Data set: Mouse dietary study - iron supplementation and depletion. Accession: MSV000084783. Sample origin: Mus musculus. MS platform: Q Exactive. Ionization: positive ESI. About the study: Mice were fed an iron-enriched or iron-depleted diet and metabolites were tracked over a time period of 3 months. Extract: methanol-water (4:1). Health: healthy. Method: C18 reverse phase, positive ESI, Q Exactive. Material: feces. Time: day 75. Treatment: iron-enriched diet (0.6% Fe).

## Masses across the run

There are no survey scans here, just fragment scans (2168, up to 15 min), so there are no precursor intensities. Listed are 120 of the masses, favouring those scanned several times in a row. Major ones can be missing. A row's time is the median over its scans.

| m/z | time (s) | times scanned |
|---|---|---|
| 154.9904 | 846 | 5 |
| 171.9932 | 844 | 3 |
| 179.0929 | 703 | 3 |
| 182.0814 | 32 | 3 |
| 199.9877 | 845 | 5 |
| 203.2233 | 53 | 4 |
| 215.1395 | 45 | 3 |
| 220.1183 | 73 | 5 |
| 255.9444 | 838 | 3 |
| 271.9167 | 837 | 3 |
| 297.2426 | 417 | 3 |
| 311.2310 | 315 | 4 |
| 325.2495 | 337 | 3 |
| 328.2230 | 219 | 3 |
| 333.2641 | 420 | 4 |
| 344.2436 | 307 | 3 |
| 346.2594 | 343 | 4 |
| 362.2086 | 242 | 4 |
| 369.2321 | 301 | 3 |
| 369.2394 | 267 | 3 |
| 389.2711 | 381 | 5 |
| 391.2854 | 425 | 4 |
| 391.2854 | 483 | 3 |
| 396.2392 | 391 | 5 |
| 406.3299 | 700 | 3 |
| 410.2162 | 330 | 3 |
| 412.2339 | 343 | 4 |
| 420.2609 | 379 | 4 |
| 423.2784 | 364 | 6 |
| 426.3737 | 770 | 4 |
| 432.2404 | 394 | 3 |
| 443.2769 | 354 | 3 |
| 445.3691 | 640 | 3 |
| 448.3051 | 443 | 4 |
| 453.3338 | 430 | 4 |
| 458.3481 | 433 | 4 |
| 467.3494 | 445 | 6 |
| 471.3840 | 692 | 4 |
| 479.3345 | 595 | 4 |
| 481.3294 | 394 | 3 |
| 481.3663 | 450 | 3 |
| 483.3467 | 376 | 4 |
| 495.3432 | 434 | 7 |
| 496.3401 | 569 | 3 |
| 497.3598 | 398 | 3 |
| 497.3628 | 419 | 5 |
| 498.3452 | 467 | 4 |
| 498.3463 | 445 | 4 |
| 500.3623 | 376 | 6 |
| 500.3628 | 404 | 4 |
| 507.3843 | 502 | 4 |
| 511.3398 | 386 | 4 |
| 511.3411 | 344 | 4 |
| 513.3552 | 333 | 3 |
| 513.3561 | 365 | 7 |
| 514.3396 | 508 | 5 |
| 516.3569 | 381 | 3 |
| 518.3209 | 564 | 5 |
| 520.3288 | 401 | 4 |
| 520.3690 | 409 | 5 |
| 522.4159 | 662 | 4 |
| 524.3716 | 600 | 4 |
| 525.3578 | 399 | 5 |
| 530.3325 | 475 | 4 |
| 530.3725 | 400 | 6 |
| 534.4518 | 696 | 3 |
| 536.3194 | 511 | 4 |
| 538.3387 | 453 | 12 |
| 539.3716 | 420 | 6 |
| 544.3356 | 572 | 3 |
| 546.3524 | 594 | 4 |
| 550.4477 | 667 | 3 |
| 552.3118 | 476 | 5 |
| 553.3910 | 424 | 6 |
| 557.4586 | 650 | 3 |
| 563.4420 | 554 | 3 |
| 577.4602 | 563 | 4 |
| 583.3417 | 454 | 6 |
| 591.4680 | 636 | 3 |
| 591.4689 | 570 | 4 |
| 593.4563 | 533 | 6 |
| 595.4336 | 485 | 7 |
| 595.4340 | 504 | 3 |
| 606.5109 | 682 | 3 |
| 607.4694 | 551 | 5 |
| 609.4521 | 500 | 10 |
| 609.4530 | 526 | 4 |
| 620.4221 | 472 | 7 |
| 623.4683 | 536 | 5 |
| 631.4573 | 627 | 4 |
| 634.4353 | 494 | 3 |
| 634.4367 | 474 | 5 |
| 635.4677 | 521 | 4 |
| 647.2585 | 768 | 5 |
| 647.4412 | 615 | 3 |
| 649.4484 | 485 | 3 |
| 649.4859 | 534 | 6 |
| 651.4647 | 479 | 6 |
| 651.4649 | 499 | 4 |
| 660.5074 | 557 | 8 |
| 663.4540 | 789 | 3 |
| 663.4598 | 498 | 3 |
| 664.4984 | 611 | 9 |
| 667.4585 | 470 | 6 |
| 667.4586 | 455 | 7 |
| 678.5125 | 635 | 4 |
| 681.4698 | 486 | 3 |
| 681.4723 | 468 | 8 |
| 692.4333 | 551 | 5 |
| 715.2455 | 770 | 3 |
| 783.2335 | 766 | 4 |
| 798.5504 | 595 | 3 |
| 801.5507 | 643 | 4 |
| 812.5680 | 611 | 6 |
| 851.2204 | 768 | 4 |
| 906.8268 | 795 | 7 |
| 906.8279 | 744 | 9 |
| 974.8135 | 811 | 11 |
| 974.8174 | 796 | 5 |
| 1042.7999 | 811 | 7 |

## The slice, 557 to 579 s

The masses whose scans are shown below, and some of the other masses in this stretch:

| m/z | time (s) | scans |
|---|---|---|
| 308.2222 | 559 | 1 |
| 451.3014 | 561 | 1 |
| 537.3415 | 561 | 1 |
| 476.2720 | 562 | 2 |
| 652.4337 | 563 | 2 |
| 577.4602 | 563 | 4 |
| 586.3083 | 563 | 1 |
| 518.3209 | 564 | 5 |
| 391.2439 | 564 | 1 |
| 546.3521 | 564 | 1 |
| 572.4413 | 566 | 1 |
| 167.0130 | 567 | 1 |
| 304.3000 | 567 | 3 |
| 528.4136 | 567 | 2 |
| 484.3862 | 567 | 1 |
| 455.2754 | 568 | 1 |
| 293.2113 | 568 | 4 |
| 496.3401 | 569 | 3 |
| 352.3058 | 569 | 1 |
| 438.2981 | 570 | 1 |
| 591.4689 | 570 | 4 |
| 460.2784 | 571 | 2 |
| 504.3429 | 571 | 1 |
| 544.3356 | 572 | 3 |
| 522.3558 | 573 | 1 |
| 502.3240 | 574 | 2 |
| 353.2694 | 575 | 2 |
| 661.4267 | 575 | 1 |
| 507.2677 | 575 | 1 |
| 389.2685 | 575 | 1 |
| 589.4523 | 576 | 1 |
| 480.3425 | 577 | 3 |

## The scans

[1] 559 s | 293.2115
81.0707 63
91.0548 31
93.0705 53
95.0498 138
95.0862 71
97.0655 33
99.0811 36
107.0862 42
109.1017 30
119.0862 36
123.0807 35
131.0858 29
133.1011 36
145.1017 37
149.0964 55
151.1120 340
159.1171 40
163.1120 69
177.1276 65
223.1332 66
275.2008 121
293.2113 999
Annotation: Ion formula C18H29O3+; adduct and structure open. Estimated probability 1.00.

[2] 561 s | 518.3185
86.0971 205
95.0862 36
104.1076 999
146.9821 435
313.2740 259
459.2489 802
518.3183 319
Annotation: Likely the lipid LPC 16:0 (C24H50NO7P, [M+Na]+). Estimated probability 0.73.

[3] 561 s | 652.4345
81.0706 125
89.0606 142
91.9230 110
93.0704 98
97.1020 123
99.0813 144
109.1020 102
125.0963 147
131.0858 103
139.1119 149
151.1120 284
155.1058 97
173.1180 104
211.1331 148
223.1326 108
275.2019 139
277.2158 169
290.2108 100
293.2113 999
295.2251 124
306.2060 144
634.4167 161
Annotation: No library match. No formula scored well. Fragments with one fitting formula: 173.1180 C9H17O3+, 99.0813 C6H11O+, 97.1020 C7H13+, 89.0606 C4H9O2+, 81.0706 C6H9+.

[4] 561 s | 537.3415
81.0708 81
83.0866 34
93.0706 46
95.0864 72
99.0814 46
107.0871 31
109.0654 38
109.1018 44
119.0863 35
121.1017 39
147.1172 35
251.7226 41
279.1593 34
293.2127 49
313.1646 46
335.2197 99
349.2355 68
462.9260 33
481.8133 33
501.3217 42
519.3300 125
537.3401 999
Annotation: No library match. Candidate ion formulas, none certain: C28H50NaO8+ 0.44. Neutral losses: 2 H2O to 501.3217. Fragments with one fitting formula: 109.1018 C8H13+, 99.0814 C6H11O+, 95.0864 C7H11+, 93.0706 C7H9+, 81.0708 C6H9+.

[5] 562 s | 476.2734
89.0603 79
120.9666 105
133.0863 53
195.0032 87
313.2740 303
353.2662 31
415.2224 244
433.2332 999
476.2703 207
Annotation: Lipid LPE 16:0 (C21H44NO7P, [M+Na]+), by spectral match.

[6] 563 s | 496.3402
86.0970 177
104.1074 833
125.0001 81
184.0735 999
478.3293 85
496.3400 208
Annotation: Lipid: LPC 16:0 (C24H50NO7P, [M+H]+). The spectrum gives chain length, not branching or attachment site.

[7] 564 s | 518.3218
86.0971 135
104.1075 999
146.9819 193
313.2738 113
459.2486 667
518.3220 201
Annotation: C24H50NO7P, seen as [M+Na]+: LPC 16:0.

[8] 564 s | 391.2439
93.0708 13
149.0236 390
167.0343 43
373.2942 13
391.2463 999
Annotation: Tentative composition C21H36NaO5+. Estimated probability 0.72.

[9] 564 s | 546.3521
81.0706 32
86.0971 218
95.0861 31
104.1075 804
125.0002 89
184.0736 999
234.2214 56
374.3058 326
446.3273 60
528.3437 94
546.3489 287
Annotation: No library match. Candidate ion formulas, none certain: C26H54NNaO7P+ 0.52; C30H48N3O6+ 0.14. If right, neutral C26H54NO7P, [M+Na]+. Fragments with one fitting formula: 104.1075 C5H14NO+, 86.0971 C5H12N+. Possible markers: 104.1075 (choline).

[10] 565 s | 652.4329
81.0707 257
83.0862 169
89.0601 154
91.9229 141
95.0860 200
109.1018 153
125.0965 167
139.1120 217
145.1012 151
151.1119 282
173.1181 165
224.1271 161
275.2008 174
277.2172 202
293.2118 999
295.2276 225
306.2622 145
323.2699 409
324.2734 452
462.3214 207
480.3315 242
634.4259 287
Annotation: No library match. No formula scored well. Neutral losses: H2O to 634.4259. Fragments with one fitting formula: 173.1181 C9H17O3+, 125.0965 C8H13O+, 95.0860 C7H11+, 83.0862 C6H11+, 81.0707 C6H9+.

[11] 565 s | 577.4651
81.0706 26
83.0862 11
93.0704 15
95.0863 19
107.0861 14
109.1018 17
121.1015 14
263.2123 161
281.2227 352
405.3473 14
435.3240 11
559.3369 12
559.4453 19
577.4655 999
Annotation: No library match. No formula scored well. Fragments with one fitting formula: 95.0863 C7H11+, 81.0706 C6H9+.

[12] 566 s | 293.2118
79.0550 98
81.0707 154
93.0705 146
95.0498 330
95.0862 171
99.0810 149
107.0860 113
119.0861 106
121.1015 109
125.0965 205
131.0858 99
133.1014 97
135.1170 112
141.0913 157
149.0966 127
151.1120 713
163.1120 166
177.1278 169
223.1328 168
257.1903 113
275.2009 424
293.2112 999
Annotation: Ion formula C18H29O3+; adduct and structure open. Estimated probability 1.00.

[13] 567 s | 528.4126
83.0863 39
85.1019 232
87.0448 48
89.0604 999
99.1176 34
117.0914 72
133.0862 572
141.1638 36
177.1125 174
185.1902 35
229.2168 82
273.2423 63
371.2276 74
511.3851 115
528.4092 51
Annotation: Likely formula C26H54O9 ([M+NH4]+, ion C26H58NO9+). Estimated probability 1.00. Likely class: Organooxygen compounds.
Structure candidates for C26H54O9 [M+NH4]+, most likely first:
- CCCCCCCCCCOCCOCCOCCOCCOCCOCCOCCOCCO (46%)
- CC(C)CCCCCCCOCCOCCOCCOCCOCCOCCOCCOCCO (5%)
- none of these (49%)

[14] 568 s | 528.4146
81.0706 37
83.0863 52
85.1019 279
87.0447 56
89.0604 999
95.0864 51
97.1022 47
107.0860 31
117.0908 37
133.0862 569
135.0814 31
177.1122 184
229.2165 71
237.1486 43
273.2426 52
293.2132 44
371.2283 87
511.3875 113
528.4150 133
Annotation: Likely formula C26H54O9 ([M+NH4]+, ion C26H58NO9+). Estimated probability 0.99.
Structure candidates for C26H54O9 [M+NH4]+, most likely first:
- CCCCCCCCCCOCCOCCOCCOCCOCCOCCOCCOCCO (46%)
- CC(C)CCCCCCCOCCOCCOCCOCCOCCOCCOCCOCCO (5%)
- none of these (49%)

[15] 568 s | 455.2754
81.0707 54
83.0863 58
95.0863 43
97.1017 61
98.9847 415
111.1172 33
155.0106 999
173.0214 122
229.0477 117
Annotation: Ion formula C21H44O8P+; adduct and structure open. Estimated probability 0.98.

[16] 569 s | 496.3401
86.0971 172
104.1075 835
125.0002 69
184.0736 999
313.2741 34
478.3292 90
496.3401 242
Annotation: Level 3: LPC 16:0 | C24H50NO7P | [M+H]+.

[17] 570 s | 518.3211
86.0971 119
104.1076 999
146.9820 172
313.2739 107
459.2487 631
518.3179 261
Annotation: Lipid LPC 16:0 (C24H50NO7P, [M+Na]+), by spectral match. Branching and the place of the chain on the backbone are not determined.

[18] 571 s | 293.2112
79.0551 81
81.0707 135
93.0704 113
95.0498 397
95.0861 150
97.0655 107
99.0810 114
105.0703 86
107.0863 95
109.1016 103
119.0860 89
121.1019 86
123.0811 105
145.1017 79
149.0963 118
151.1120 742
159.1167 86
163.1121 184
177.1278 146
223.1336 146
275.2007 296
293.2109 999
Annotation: Ion formula C18H29O3+; adduct and structure open. Estimated probability 1.00.

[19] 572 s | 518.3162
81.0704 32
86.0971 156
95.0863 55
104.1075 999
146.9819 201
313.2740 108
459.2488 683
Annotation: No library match. No formula scored well. Fragments with one fitting formula: 104.1075 C5H14NO+, 95.0863 C7H11+, 86.0971 C5H12N+. Possible markers: 104.1075 (choline), 86.0971 (leucine or isoleucine immonium).

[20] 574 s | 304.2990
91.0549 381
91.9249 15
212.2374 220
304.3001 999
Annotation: Tentative composition C21H38N+. Estimated probability 0.86.

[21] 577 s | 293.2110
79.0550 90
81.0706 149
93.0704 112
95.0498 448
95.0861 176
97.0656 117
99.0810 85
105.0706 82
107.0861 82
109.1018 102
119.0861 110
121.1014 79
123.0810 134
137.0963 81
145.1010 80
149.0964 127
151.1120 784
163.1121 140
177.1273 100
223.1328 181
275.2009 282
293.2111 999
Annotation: Ion formula C18H29O3+; adduct and structure open. Estimated probability 1.00.

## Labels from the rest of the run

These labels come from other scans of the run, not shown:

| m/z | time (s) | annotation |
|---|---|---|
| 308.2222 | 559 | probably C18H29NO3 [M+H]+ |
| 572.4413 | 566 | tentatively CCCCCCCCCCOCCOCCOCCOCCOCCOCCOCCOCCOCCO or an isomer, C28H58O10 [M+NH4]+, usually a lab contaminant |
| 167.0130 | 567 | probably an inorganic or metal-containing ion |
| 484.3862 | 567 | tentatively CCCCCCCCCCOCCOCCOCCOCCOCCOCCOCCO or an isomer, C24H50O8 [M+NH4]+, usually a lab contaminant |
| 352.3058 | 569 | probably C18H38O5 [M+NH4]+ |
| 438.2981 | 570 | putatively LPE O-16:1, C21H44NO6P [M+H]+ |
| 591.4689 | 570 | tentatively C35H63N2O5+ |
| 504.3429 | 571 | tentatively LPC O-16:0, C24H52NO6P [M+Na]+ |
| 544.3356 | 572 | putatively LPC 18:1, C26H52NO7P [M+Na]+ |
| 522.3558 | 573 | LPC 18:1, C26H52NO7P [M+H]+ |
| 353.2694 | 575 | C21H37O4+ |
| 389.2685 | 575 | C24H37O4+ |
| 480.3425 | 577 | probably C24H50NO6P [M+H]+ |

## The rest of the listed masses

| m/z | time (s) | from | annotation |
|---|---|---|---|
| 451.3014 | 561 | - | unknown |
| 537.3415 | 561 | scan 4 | unknown |
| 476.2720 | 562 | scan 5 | putatively LPE 16:0, C21H44NO7P [M+Na]+ |
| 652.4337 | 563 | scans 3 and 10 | unknown |
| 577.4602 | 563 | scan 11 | unknown |
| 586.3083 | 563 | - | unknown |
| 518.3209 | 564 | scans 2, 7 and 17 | likely LPC 16:0, C24H50NO7P [M+Na]+ |
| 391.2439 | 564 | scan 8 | tentatively C21H36NaO5+ |
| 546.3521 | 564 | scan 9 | unknown |
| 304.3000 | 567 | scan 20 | tentatively C21H38N+ |
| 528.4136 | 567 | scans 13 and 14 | probably C26H54O9 [M+NH4]+ |
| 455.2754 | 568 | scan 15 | C21H44O8P+ |
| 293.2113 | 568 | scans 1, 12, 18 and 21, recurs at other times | C18H29O3+ (perhaps background, or a peak's tail) |
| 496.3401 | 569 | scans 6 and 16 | LPC 16:0, C24H50NO7P [M+H]+ |
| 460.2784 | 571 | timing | probably [M+Na]+ of the molecule that gives 438.2981 (putatively LPE O-16:1) |
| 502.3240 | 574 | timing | probably [M+Na]+ of the molecule that gives 480.3425 (C24H50NO6P) |
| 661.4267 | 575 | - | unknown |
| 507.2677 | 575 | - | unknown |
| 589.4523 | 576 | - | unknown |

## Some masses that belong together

- At 570 s, 2 masses probably come from one molecule, putatively LPE O-16:1 (C21H44NO6P): 438.2981 [M+H]+ and 460.2784 [M+Na]+.
- At 577 s, 2 masses probably come from one molecule, C24H50NO6P: 480.3425 [M+H]+ and 502.3240 [M+Na]+.